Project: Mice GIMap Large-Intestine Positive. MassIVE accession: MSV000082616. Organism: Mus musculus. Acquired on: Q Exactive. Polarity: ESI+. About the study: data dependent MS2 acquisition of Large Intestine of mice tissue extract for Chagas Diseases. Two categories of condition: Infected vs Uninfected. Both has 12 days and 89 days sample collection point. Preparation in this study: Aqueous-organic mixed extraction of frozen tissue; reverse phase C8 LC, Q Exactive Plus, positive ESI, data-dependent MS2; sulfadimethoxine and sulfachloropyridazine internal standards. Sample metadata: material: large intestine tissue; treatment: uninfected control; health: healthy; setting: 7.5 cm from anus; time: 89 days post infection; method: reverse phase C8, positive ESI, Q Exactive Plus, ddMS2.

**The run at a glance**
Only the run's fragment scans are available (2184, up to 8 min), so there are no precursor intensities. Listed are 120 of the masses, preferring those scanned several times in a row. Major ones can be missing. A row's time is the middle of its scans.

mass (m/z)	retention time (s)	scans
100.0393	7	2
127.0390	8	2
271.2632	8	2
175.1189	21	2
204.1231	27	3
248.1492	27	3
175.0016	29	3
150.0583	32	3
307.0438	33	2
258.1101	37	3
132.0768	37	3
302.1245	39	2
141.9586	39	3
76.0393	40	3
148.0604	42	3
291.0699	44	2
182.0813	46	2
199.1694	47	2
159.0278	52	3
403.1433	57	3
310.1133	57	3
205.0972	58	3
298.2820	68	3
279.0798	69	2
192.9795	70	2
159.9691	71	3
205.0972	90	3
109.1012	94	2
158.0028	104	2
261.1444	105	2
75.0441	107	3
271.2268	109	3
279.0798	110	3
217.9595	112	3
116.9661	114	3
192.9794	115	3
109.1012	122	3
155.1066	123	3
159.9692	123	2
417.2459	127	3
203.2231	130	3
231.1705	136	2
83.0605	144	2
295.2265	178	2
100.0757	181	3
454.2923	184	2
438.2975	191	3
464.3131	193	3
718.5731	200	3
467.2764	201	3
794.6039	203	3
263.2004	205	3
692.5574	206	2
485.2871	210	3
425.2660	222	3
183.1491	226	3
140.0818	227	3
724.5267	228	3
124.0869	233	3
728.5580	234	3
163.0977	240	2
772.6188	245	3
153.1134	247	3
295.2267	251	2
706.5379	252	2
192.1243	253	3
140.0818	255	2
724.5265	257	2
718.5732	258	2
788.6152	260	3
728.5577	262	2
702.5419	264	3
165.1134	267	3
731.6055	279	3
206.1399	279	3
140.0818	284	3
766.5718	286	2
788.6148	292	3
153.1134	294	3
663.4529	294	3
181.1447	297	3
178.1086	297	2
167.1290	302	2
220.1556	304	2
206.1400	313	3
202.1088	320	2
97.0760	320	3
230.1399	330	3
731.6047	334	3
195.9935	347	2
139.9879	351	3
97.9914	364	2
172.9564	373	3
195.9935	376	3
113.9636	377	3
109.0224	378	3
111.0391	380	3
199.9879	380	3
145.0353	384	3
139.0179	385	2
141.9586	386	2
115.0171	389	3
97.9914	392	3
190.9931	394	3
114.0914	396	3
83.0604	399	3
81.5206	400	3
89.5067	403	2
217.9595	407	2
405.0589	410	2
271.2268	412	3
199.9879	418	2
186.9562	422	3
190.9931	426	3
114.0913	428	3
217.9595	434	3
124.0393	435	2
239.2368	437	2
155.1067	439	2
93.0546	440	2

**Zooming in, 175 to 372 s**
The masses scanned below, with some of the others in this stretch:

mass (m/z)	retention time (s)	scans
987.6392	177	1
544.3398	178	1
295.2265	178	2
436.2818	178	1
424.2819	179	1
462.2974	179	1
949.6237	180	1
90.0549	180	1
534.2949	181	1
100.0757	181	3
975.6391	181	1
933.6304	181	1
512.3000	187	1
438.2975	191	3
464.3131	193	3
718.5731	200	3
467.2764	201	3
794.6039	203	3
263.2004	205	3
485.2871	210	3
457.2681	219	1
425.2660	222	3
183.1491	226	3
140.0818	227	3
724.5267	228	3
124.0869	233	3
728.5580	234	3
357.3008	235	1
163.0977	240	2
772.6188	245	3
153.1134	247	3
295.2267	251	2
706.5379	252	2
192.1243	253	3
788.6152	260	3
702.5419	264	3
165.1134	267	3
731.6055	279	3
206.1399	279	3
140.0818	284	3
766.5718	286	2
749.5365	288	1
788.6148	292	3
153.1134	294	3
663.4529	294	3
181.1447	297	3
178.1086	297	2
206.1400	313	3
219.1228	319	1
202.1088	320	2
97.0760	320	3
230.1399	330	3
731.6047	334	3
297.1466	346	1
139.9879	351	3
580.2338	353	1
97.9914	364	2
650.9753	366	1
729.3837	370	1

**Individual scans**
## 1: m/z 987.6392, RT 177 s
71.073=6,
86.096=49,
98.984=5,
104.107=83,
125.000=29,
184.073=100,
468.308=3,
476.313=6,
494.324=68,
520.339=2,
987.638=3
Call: Best ion formula, uncertain: C48H97N2O14P2+. Class: Glycerophospholipids.
Peak assignments:
  86.096: C5H12N+
  98.984: H4O4P+
  104.107: C5H14NO+
  125.000: C2H6O4P+
  184.073: C5H15NO4P+
  476.313: C24H47NO6P+
  494.324: C24H49NO7P+
  987.638: C48H97N2O14P2+ precursor

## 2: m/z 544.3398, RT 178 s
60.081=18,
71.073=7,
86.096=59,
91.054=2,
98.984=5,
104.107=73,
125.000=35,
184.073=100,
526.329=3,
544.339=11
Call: Best ion formula, uncertain: C26H52NNaO7P+. Another ion of the same compound would help confirm this.
Peak assignments:
  60.081: C3H10N+
  86.096: C5H12N+
  104.107: C5H14NO+
  544.339: C26H52NNaO7P+ precursor

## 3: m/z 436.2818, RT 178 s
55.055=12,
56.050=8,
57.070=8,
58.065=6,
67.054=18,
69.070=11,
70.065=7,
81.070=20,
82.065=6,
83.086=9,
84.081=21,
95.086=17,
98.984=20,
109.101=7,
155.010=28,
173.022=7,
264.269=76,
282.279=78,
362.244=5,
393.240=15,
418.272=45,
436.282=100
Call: Probably LPE O-16:2, C21H42NO6P, as [M+H]+.
Peak assignments:
  55.055: C4H7+
  56.050: C3H6N+
  57.070: C4H9+
  58.065: C3H8N+
  67.054: C5H7+
  69.070: C5H9+
  70.065: C4H8N+
  81.070: C6H9+
  82.065: C5H8N+
  83.086: C6H11+
  84.081: C5H10N+
  95.086: C7H11+
  98.984: H4O4P+
  109.101: C8H13+
  155.010: C3H8O5P+
  173.022: C3H10O6P+
  264.269: C18H34N+
  282.279: C18H36NO+
  393.240: C19H38O6P+
  418.272: C21H41NO5P+
  436.282: C21H43NO6P+ precursor

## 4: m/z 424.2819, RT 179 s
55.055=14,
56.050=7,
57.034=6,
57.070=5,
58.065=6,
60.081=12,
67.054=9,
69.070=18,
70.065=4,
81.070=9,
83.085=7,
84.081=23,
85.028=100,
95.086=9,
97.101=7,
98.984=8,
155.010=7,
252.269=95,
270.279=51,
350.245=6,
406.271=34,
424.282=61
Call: Tentatively the lipid LPE O-15:1 (C20H42NO6P, [M+H]+).
Peak assignments:
  55.055: C4H7+
  56.050: C3H6N+
  57.034: C3H5O+
  57.070: C4H9+
  58.065: C3H8N+
  60.081: C3H10N+
  67.054: C5H7+
  69.070: C5H9+
  70.065: C4H8N+
  81.070: C6H9+
  83.085: C6H11+
  84.081: C5H10N+
  85.028: C4H5O2+
  95.086: C7H11+
  97.101: C7H13+
  98.984: H4O4P+
  155.010: C3H8O5P+
  252.269: C17H34N+
  270.279: C17H36NO+
  350.245: C17H37NO4P+
  406.271: C20H41NO5P+
  424.282: C20H43NO6P+ precursor

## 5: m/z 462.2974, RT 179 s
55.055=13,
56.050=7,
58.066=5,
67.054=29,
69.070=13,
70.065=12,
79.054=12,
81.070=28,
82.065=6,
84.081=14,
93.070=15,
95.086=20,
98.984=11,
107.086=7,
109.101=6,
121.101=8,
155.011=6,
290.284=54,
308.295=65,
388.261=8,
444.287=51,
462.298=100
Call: Probably LPE O-18:3, C23H44NO6P, as [M+H]+.
Peak assignments:
  55.055: C4H7+
  56.050: C3H6N+
  58.066: C3H8N+
  67.054: C5H7+
  69.070: C5H9+
  70.065: C4H8N+
  79.054: C6H7+
  81.070: C6H9+
  82.065: C5H8N+
  84.081: C5H10N+
  93.070: C7H9+
  95.086: C7H11+
  98.984: H4O4P+
  107.086: C8H11+
  109.101: C8H13+
  121.101: C9H13+
  155.011: C3H8O5P+
  290.284: C20H36N+
  308.295: C20H38NO+
  388.261: C20H39NO4P+
  444.287: C23H43NO5P+
  462.298: C23H45NO6P+ precursor

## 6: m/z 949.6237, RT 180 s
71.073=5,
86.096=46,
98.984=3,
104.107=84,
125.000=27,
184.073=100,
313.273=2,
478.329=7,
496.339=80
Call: By mass alone: 104.107 C5H14NO+, 86.096 C5H12N+. Commonly read as 104.107 (choline), though other structures fit.

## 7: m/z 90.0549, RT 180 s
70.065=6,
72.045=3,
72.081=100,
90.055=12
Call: Ion formula C3H8NO2+; adduct and structure open. Possibly formed in the source. Much of the strong signal is not assigned to this ion.

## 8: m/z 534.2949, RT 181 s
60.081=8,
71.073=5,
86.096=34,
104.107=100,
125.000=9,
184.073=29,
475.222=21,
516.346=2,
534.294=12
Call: Probably LPC 16:0, C24H50NO7P, as [M+K]+.
Peak assignments:
  60.081: C3H10N+
  86.096: C5H12N+
  104.107: C5H14NO+
  475.222: C21H41KO7P+
  534.294: C24H50KNO7P+ precursor

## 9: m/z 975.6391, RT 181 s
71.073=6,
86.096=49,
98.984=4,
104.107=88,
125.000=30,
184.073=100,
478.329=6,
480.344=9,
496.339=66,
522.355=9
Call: By mass alone: 104.107 C5H14NO+, 86.096 C5H12N+. Commonly read as 104.107 (choline), though other structures fit.

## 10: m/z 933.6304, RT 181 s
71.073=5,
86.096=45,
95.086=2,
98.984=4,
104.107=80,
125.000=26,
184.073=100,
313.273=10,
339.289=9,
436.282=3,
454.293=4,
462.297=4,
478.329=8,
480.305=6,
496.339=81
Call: By mass alone: 104.107 C5H14NO+, 86.096 C5H12N+. Commonly read as 104.107 (choline), though other structures fit.

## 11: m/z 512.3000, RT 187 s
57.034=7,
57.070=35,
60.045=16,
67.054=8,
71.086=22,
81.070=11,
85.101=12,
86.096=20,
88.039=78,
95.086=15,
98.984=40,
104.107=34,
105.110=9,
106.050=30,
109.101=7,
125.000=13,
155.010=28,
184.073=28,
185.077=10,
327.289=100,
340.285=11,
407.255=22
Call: Tentatively the lipid LPS 17:0 (C23H46NO9P, [M+H]+).
Peak assignments:
  57.034: C3H5O+
  57.070: C4H9+
  60.045: C2H6NO+
  67.054: C5H7+
  71.086: C5H11+
  81.070: C6H9+
  85.101: C6H13+
  86.096: C5H12N+
  88.039: C3H6NO2+
  95.086: C7H11+
  98.984: H4O4P+
  104.107: C5H14NO+
  106.050: C3H8NO3+
  109.101: C8H13+
  125.000: C2H6O4P+
  155.010: C3H8O5P+
  184.073: C5H15NO4P+
  327.289: C20H39O3+
  340.285: C20H38NO3+
  407.255: C20H40O6P+

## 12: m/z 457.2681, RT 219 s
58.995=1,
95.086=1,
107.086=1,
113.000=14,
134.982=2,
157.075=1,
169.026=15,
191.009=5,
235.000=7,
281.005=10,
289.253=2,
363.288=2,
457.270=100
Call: Likely formula C22H43O6P ([M+Na]+, ion C22H43NaO6P+). Another ion of the same compound would help confirm this.
Peak assignments:
  95.086: C7H11+
  107.086: C8H11+
  134.982: CH5NaO4P+
  191.009: C4H9NaO5P+
  289.253: C20H33O+
  363.288: C21H40NaO3+
  457.270: C22H43NaO6P+ precursor

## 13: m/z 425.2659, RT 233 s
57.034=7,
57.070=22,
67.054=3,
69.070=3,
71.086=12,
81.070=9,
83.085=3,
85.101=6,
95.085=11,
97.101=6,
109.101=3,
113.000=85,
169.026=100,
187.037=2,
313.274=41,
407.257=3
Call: [M+H]+ of C20H41O7P; a weak lead is CCCCCCCCCCCCCCCC(=O)OCC(O)COP(=O)(O)OC or something close to it.
Peak assignments:
  57.034: C3H5O+
  57.070: C4H9+
  71.086: C5H11+
  81.070: C6H9+
  85.101: C6H13+
  95.085: C7H11+
  97.101: C7H13+
  113.000: CH6O4P+
  169.026: C4H10O5P+
  313.274: C19H37O3+

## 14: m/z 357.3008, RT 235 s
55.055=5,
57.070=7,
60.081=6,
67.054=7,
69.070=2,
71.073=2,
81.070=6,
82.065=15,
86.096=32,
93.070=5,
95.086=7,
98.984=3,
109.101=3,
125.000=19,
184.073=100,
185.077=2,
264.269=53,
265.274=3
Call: By mass alone: 95.086 C7H11+, 93.070 C7H9+, 86.096 C5H12N+, 82.065 C5H8N+, 81.070 C6H9+, 67.054 C5H7+, 60.081 C3H10N+, 57.070 C4H9+.

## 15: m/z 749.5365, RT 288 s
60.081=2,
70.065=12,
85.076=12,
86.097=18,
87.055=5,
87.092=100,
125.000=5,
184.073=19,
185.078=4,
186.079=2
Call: By mass alone: 87.092 C4H11N2+, 87.055 C3H7N2O+, 86.097 C5H12N+, 85.076 C4H9N2+, 70.065 C4H8N+.

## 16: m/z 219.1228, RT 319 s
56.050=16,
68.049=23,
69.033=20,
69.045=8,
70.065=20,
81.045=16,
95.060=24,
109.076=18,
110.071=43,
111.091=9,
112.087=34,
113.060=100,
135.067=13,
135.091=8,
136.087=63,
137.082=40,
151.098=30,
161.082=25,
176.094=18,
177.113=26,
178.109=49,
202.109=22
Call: Neutral losses: C2H2O to 177.113. By mass alone: 161.082 C8H9N4+, 151.098 C7H11N4+, 137.082 C6H9N4+, 136.087 C7H10N3+, 135.091 C8H11N2+, 135.067 C6H7N4+, 113.060 C6H9O2+, 112.087 C5H10N3+, 111.091 C6H11N2+, 110.071 C5H8N3+, 109.076 C6H9N2+, 95.060 C5H7N2+, 81.045 C4H5N2+, 70.065 C4H8N+, 69.045 C3H5N2+, 69.033 C4H5O+, 68.049 C4H6N+, 56.050 C3H6N+. Commonly read as 110.071 (histidine immonium), 70.065 (proline immonium), though other structures fit.

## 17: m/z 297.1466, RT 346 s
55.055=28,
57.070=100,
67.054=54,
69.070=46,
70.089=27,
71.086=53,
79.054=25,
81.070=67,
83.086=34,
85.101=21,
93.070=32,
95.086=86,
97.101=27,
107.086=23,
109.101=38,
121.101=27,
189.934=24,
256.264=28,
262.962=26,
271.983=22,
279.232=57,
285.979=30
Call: By mass alone: 121.101 C9H13+, 109.101 C8H13+, 107.086 C8H11+, 97.101 C7H13+, 95.086 C7H11+, 93.070 C7H9+, 85.101 C6H13+, 83.086 C6H11+, 81.070 C6H9+, 79.054 C6H7+, 71.086 C5H11+, 69.070 C5H9+, 67.054 C5H7+, 57.070 C4H9+, 55.055 C4H7+.

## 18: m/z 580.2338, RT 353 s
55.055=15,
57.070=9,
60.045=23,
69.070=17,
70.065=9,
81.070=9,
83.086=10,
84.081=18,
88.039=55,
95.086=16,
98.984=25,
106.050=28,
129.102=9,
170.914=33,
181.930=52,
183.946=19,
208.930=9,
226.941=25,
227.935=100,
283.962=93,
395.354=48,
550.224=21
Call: Neutral losses: CH2O to 550.224. By mass alone: 129.102 C6H13N2O+, 106.050 C3H8NO3+, 95.086 C7H11+, 88.039 C3H6NO2+, 84.081 C5H10N+, 83.086 C6H11+, 81.070 C6H9+, 70.065 C4H8N+, 69.070 C5H9+, 60.045 C2H6NO+, 57.070 C4H9+, 55.055 C4H7+. Commonly read as 84.081 (lysine or pipecolate immonium), though other structures fit.

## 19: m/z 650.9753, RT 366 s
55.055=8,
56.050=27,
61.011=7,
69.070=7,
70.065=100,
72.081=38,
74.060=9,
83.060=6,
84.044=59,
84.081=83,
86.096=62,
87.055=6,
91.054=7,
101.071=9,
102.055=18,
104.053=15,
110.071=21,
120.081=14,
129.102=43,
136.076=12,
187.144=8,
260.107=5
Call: By mass alone: 136.076 C8H10NO+, 129.102 C6H13N2O+, 120.081 C8H10N+, 110.071 C5H8N3+, 102.055 C4H8NO2+, 101.071 C4H9N2O+, 91.054 C7H7+, 87.055 C3H7N2O+, 86.096 C5H12N+, 84.081 C5H10N+, 84.044 C4H6NO+, 83.060 C4H7N2+, 74.060 C3H8NO+, 72.081 C4H10N+, 70.065 C4H8N+, 69.070 C5H9+, 56.050 C3H6N+, 55.055 C4H7+. Commonly read as 110.071 (histidine immonium), 86.096 (leucine or isoleucine immonium), 84.081 (lysine or pipecolate immonium), though other structures fit.

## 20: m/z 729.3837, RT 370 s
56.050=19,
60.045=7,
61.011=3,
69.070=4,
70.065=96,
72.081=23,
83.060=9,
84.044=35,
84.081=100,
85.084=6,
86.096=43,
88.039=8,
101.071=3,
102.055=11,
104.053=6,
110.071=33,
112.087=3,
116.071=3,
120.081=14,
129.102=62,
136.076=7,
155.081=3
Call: By mass alone: 136.076 C8H10NO+, 129.102 C6H13N2O+, 120.081 C8H10N+, 110.071 C5H8N3+, 102.055 C4H8NO2+, 88.039 C3H6NO2+, 86.096 C5H12N+, 84.081 C5H10N+, 84.044 C4H6NO+, 83.060 C4H7N2+, 72.081 C4H10N+, 70.065 C4H8N+, 60.045 C2H6NO+, 56.050 C3H6N+. Commonly read as 110.071 (histidine immonium), 86.096 (leucine or isoleucine immonium), 84.081 (lysine or pipecolate immonium), though other structures fit.

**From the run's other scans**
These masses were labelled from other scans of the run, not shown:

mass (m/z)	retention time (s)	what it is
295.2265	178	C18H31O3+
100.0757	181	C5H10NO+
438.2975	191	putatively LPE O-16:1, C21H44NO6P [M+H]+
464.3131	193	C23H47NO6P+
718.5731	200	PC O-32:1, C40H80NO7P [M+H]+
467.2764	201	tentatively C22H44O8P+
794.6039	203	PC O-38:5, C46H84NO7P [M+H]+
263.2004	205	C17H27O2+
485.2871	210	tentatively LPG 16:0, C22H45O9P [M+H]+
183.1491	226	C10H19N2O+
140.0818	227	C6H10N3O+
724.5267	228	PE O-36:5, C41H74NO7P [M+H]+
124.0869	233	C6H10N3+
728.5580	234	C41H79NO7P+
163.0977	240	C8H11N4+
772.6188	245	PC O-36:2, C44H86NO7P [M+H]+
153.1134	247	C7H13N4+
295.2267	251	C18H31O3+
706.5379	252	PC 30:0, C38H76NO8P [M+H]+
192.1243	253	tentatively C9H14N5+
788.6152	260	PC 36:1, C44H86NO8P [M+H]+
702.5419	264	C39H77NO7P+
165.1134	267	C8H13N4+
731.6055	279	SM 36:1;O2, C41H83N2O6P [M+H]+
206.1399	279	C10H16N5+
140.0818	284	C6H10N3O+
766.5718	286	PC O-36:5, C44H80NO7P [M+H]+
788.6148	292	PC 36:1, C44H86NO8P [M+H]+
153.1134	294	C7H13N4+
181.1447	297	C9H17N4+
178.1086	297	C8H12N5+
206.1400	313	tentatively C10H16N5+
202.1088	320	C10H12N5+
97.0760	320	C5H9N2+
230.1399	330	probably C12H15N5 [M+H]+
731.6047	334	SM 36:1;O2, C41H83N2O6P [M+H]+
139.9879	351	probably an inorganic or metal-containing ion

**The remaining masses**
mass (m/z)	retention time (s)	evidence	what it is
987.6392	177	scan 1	tentatively C48H97N2O14P2+
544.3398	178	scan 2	tentatively C26H52NNaO7P+
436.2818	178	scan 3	likely LPE O-16:2, C21H42NO6P [M+H]+
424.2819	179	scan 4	tentatively LPE O-15:1, C20H42NO6P [M+H]+
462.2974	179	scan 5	likely LPE O-18:3, C23H44NO6P [M+H]+
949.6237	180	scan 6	unassigned
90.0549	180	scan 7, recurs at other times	probably C3H8NO2+ (the spectrum may be mixed) (perhaps background, or a peak's tail)
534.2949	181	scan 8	likely LPC 16:0, C24H50NO7P [M+K]+
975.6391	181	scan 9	unassigned
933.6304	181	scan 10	unassigned
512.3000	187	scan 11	tentatively LPS 17:0, C23H46NO9P [M+H]+
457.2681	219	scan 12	probably C22H43O6P [M+Na]+
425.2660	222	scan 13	tentatively CCCCCCCCCCCCCCCC(=O)OCC(O)COP(=O)(O)OC or an isomer, C20H41O7P [M+H]+
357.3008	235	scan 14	unassigned
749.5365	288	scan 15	unassigned
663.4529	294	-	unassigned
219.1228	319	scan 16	unassigned
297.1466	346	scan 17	unassigned
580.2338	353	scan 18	unassigned
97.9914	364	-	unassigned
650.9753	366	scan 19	unassigned
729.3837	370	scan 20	unassigned